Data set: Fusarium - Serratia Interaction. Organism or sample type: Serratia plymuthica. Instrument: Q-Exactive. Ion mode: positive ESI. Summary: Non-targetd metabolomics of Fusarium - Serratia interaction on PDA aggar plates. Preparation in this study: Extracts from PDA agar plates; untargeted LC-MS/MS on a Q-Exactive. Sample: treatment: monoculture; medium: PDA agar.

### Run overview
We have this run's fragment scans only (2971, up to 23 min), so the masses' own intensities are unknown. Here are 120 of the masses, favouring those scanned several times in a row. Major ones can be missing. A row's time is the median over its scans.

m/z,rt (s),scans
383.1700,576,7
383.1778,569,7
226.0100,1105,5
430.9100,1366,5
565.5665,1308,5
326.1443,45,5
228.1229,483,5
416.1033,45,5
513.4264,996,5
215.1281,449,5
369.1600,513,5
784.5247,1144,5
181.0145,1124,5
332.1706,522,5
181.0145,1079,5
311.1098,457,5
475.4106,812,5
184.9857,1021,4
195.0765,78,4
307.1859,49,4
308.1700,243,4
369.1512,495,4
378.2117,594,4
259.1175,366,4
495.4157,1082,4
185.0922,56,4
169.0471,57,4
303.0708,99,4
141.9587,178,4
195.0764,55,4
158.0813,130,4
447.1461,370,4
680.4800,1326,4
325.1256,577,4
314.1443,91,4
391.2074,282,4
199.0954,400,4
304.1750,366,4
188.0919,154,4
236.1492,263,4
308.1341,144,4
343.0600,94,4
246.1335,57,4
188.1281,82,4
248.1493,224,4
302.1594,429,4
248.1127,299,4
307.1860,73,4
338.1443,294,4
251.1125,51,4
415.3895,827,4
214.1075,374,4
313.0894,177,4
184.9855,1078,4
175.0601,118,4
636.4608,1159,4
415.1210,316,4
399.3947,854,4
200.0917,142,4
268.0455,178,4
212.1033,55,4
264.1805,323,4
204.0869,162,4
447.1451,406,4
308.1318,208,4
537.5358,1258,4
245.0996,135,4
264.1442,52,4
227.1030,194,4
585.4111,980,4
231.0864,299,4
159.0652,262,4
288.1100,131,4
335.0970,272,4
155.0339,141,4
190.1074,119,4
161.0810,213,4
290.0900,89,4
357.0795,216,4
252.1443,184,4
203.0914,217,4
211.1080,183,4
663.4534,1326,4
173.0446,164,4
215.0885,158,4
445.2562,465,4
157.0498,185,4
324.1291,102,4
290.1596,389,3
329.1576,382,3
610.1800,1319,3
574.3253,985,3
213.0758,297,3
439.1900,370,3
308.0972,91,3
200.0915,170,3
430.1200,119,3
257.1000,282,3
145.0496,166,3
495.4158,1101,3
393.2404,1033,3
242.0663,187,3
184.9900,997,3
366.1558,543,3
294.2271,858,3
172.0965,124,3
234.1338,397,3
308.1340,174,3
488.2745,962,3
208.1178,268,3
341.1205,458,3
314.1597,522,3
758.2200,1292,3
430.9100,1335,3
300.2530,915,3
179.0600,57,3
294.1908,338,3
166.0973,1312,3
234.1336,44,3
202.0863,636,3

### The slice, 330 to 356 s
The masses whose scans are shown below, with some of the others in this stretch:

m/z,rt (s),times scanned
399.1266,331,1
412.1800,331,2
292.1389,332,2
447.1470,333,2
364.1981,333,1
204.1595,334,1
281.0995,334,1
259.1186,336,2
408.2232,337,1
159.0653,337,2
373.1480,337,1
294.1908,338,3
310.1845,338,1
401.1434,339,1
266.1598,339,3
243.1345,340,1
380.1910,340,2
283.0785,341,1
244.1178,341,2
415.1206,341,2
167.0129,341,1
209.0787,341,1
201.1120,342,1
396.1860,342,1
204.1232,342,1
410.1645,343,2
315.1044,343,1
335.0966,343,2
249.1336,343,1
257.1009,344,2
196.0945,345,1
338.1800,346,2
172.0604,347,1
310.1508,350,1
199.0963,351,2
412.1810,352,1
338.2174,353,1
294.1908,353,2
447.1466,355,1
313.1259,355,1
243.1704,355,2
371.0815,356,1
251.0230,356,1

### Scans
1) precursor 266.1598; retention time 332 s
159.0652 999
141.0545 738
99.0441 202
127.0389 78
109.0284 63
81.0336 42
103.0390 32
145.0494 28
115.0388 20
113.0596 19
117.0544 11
Likely formula C11H20O6 ([M+NH4]+, ion C11H24NO6+). Much of the strong signal is not assigned to this ion.

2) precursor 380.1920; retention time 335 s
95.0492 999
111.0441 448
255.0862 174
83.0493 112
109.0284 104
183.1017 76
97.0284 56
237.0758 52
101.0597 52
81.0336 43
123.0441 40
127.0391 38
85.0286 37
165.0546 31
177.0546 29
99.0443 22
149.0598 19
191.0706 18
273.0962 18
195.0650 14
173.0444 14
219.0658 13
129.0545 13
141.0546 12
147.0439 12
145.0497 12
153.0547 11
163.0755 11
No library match. Ranked ion formulas (unconfirmed): C16H30NO9+, score 0.60. If right, neutral C16H26O9, [M+NH4]+. Under C16H30NO9+: fragment formulas: 183.1017 C10H15O3+, 111.0441 C6H7O2+, 109.0284 C6H5O2+, 101.0597 C5H9O2+, 97.0284 C5H5O2+, 95.0492 C6H7O+, 83.0493 C5H7O+, 81.0336 C5H5O+.

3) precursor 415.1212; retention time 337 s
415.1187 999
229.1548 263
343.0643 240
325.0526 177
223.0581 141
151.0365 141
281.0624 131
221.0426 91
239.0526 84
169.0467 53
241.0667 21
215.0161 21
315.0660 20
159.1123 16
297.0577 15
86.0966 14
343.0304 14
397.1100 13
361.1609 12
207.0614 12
Likely formula C16H24O11 ([M+Na]+, ion C16H24NaO11+). (p = 0.95).
Peak assignments:
m/z 151.0365 C6H8NaO3+
m/z 169.0467 C6H10NaO4+
m/z 215.0161 C6H8NaO7+
m/z 221.0426 C9H10NaO5+
m/z 223.0581 C9H12NaO5+
m/z 239.0526 C9H12NaO6+
m/z 281.0624 C11H14NaO7+
m/z 297.0577 C11H14NaO8+
m/z 325.0526 C12H14NaO9+ (loss of C4H10O2)
m/z 397.1100 C16H22NaO10+ (loss of H2O)
m/z 415.1187 precursor

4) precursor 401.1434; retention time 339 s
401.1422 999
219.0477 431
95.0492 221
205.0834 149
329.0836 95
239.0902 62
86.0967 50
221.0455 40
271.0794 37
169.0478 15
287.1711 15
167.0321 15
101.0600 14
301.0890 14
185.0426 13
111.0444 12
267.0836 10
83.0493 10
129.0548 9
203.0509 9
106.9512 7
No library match. Formula: undetermined. Mass differences fit C6H10O5 to 239.0902. Low-mass fragments fit 95.0492 C6H7O+, 86.0967 C5H12N+.

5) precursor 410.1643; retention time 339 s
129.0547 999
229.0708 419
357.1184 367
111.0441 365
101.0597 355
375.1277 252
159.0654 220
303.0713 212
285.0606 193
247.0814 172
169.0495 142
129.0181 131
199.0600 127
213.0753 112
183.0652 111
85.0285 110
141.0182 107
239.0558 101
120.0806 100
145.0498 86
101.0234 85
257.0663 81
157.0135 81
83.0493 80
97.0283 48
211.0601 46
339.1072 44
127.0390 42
Likely formula C16H24O11 ([M+NH4]+, ion C16H28NO11+). (p = 0.82).
Peak assignments:
m/z 83.0493 C5H7O+
m/z 85.0285 C4H5O2+
m/z 97.0283 C5H5O2+
m/z 101.0234 C4H5O3+
m/z 101.0597 C5H9O2+
m/z 111.0441 C6H7O2+
m/z 127.0390 C6H7O3+
m/z 129.0181 C5H5O4+
m/z 129.0547 C6H9O3+
m/z 141.0182 C6H5O4+
m/z 145.0498 C6H9O4+
m/z 157.0135 C6H5O5+
m/z 159.0654 C7H11O4+
m/z 169.0495 C8H9O4+
m/z 183.0652 C9H11O4+
m/z 199.0600 C9H11O5+
m/z 211.0601 C10H11O5+
m/z 213.0753 C10H13O5+
m/z 229.0708 C10H13O6+
m/z 247.0814 C10H15O7+
m/z 339.1072 C16H19O8+
m/z 357.1184 C16H21O9+ (loss of 2 H2O + NH3)
m/z 375.1277 C16H23O10+ (loss of H2O + NH3)

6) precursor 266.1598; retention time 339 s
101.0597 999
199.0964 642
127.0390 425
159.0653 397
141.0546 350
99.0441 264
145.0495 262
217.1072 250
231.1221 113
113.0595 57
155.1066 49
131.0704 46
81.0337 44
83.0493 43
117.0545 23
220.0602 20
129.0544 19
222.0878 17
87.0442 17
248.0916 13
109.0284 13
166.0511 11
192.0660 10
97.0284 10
Likely formula C11H20O6 ([M+NH4]+, ion C11H24NO6+). (p = 0.99).
Peak assignments:
m/z 81.0337 C5H5O+
m/z 83.0493 C5H7O+
m/z 99.0441 C5H7O2+
m/z 101.0597 C5H9O2+
m/z 113.0595 C6H9O2+
m/z 127.0390 C6H7O3+
m/z 131.0704 C6H11O3+
m/z 141.0546 C7H9O3+
m/z 145.0495 C6H9O4+
m/z 155.1066 C9H15O2+
m/z 199.0964 C10H15O4+
m/z 217.1072 C10H17O5+
m/z 231.1221 C11H19O5+ (loss of H2O + NH3)

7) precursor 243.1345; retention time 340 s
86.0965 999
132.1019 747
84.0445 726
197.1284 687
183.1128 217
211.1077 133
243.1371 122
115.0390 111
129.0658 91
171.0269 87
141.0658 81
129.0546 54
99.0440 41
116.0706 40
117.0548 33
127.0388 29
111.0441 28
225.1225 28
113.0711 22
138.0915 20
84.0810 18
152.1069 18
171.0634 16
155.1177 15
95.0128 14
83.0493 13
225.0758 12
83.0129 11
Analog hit: Pyroglutamylvaline | CC(C)C(NC(=O)C1CCC(=O)N1)C(=O)O | [M+H]+ | delta +14.0157 | +CH2. 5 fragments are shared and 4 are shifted. Formula C11H18N2O4, [M+H]+. Suggests one more CH2 (methylated form or homolog). The link is tentative.
Peak assignments:
m/z 84.0445 C4H6NO+
m/z 84.0810 C5H10N+
m/z 86.0965 C5H12N+
m/z 116.0706 C5H10NO2+
m/z 129.0658 C5H9N2O2+
m/z 132.1019 C6H14NO2+
m/z 138.0915 C8H12NO+
m/z 152.1069 C9H14NO+ (loss of C2H5NO3)
m/z 155.1177 C8H15N2O+ (loss of C3H4O3)
m/z 183.1128 C9H15N2O2+ (loss of C2H4O2)
m/z 197.1284 C10H17N2O2+ (loss of CH2O2)
m/z 211.1077 C10H15N2O3+ (loss of CH4O)
m/z 225.1225 C11H17N2O3+ (loss of H2O)

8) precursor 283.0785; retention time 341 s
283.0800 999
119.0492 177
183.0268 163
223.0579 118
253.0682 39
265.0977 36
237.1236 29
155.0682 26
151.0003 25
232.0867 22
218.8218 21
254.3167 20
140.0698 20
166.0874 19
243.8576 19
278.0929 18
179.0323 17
Ion formula C11H16NaO7+; adduct and structure open. (p = 0.94).
Peak assignments:
m/z 119.0492 C8H7O+
m/z 151.0003 C5H4NaO4+
m/z 155.0682 C6H12NaO3+
m/z 179.0323 C7H8NaO4+
m/z 183.0268 C6H8NaO5+
m/z 223.0579 C9H12NaO5+ (loss of C2H4O2)
m/z 253.0682 C10H14NaO6+ (loss of CH2O)
m/z 283.0800 precursor

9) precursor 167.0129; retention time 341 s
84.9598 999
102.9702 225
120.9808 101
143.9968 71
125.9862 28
Likely inorganic or metal-containing ion. (p = 0.80)

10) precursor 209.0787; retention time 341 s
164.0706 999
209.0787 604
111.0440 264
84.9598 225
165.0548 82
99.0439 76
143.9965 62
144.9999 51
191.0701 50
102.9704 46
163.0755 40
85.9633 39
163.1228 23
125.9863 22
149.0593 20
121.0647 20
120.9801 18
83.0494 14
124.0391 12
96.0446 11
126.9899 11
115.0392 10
Ion formula C9H14NaO4+; adduct and structure open. This ion alone may not settle the call. Much of the strong signal is not assigned to this ion.

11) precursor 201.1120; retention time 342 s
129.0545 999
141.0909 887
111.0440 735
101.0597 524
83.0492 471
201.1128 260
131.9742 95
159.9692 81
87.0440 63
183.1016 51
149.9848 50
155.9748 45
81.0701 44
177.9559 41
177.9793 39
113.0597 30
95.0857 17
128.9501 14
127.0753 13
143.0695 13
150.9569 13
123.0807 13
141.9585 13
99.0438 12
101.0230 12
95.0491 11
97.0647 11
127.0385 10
Ion formula C10H17O4+; adduct and structure open. (p = 0.99).
Peak assignments:
m/z 81.0701 C6H9+
m/z 83.0492 C5H7O+
m/z 87.0440 C4H7O2+
m/z 101.0597 C5H9O2+
m/z 111.0440 C6H7O2+ (loss of C4H10O2)
m/z 129.0545 C6H9O3+ (loss of C4H8O)
m/z 141.0909 C8H13O2+ (loss of C2H4O2)
m/z 183.1016 C10H15O3+ (loss of H2O)
m/z 201.1128 precursor

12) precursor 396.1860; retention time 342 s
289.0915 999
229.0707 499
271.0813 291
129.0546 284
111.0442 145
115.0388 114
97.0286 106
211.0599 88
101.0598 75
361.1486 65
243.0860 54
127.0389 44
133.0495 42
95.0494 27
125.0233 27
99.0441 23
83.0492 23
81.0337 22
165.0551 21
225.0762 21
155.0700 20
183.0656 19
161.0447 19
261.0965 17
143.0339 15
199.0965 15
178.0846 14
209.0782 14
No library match. Formula: undetermined. Low-mass fragments fit 115.0388 C5H7O3+, 111.0442 C6H7O2+, 101.0598 C5H9O2+, 97.0286 C5H5O2+.

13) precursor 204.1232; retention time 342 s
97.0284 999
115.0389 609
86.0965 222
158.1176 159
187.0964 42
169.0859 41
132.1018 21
Ion formula C9H18NO4+; adduct and structure open. (p = 0.99).
Peak assignments:
m/z 97.0284 C5H5O2+
m/z 115.0389 C5H7O3+ (loss of C4H11NO)
m/z 158.1176 C8H16NO2+ (loss of CH2O2)
m/z 169.0859 C9H13O3+ (loss of H2O + NH3)
m/z 187.0964 C9H15O4+ (loss of NH3)

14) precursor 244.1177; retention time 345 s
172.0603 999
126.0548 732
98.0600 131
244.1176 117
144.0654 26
Ion formula C11H18NO5+; adduct and structure open. (p = 1.00).
Peak assignments:
m/z 98.0600 C5H8NO+
m/z 126.0548 C6H8NO2+
m/z 172.0603 C7H10NO4+ (loss of C4H8O)
m/z 244.1176 precursor

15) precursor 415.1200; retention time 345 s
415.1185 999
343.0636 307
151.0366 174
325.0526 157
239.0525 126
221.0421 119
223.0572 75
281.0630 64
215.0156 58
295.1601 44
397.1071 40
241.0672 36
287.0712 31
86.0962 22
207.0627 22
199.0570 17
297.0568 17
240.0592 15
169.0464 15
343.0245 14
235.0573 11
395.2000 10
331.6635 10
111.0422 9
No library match. Formula: undetermined. Low-mass fragments fit 86.0962 C5H12N+.

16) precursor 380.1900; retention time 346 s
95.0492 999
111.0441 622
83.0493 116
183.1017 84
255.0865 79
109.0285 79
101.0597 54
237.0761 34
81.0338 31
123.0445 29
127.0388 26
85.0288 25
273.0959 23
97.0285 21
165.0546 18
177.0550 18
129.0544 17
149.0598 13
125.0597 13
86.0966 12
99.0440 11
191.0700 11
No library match. Ranked ion formulas (unconfirmed): C16H30NO9+, score 0.15; C20H30NO4S+, score 0.12. Low-mass fragments fit 109.0285 C6H5O2+, 101.0597 C5H9O2+, 95.0492 C6H7O+, 83.0493 C5H7O+.

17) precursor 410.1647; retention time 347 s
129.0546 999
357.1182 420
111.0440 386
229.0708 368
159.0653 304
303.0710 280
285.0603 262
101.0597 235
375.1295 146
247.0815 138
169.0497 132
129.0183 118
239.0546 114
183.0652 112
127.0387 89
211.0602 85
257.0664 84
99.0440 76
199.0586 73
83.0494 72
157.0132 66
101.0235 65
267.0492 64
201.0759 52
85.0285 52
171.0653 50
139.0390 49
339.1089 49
Likely formula C16H24O11 ([M+NH4]+, ion C16H28NO11+). (p = 0.82).
Peak assignments:
m/z 83.0494 C5H7O+
m/z 85.0285 C4H5O2+
m/z 99.0440 C5H7O2+
m/z 101.0235 C4H5O3+
m/z 101.0597 C5H9O2+
m/z 111.0440 C6H7O2+
m/z 127.0387 C6H7O3+
m/z 129.0183 C5H5O4+
m/z 129.0546 C6H9O3+
m/z 139.0390 C7H7O3+
m/z 157.0132 C6H5O5+
m/z 159.0653 C7H11O4+
m/z 169.0497 C8H9O4+
m/z 171.0653 C8H11O4+
m/z 183.0652 C9H11O4+
m/z 201.0759 C9H13O5+
m/z 211.0602 C10H11O5+
m/z 229.0708 C10H13O6+
m/z 247.0815 C10H15O7+
m/z 339.1089 C16H19O8+
m/z 357.1182 C16H21O9+ (loss of 2 H2O + NH3)
m/z 375.1295 C16H23O10+ (loss of H2O + NH3)

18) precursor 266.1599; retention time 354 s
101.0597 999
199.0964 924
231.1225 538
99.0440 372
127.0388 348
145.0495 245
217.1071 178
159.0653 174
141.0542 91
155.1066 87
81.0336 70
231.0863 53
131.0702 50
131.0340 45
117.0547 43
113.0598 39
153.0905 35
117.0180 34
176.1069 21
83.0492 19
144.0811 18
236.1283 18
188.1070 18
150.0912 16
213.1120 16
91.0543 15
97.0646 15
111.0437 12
Likely formula C11H20O6 ([M+NH4]+, ion C11H24NO6+). (p = 0.99).
Peak assignments:
m/z 81.0336 C5H5O+
m/z 99.0440 C5H7O2+
m/z 101.0597 C5H9O2+
m/z 117.0547 C5H9O3+
m/z 127.0388 C6H7O3+
m/z 131.0340 C5H7O4+
m/z 131.0702 C6H11O3+
m/z 141.0542 C7H9O3+
m/z 145.0495 C6H9O4+
m/z 155.1066 C9H15O2+
m/z 199.0964 C10H15O4+
m/z 217.1071 C10H17O5+
m/z 231.1225 C11H19O5+ (loss of H2O + NH3)

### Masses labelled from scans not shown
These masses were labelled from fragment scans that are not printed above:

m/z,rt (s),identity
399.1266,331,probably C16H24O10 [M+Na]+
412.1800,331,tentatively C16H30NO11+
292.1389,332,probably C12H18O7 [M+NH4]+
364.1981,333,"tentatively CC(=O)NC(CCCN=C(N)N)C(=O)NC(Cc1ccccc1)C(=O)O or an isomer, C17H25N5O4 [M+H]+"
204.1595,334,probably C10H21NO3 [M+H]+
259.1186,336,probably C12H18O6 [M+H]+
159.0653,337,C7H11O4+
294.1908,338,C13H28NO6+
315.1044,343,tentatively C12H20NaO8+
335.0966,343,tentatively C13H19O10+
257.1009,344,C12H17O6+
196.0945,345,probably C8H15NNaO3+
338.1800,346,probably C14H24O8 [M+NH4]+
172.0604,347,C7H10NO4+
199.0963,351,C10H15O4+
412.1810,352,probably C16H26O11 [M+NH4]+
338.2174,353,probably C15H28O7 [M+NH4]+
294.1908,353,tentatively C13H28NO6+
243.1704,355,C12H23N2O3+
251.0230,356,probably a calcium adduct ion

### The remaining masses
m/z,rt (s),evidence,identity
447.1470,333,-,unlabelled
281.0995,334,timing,probably [M+Na]+ of the molecule that gives 259.1186 (C12H18O6)
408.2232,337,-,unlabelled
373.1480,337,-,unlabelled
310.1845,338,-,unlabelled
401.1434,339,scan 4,unlabelled
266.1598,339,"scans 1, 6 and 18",probably C11H20O6 [M+NH4]+ (the spectrum may be mixed)
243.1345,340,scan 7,probably C11H18N2O4 [M+H]+
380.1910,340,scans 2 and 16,unlabelled
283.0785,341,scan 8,C11H16NaO7+
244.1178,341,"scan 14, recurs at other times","C11H18NO5+ (perhaps background, or a peak's tail)"
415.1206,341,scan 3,probably C16H24O11 [M+Na]+
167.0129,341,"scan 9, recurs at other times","probably an inorganic or metal-containing ion (perhaps background, or a peak's tail)"
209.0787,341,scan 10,probably C9H14NaO4+ (the spectrum may be mixed)
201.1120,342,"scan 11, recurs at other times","C10H17O4+ (perhaps background, or a peak's tail)"
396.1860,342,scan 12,unlabelled
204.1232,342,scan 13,C9H18NO4+
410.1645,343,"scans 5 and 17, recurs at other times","probably C16H24O11 [M+NH4]+ (perhaps background, or a peak's tail)"
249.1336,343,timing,probably [M+H]+ of the molecule that gives 266.1598 (C11H20O6)
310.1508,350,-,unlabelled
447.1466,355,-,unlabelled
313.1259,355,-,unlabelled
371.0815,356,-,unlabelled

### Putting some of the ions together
- At 336 s, 2 masses probably come from one molecule, C12H18O6: 259.1186 [M+H]+ and 281.0995 [M+Na]+.
- At 339 s, 2 masses probably come from one molecule, C11H20O6: 266.1598 [M+NH4]+ and 249.1336 [M+H]+.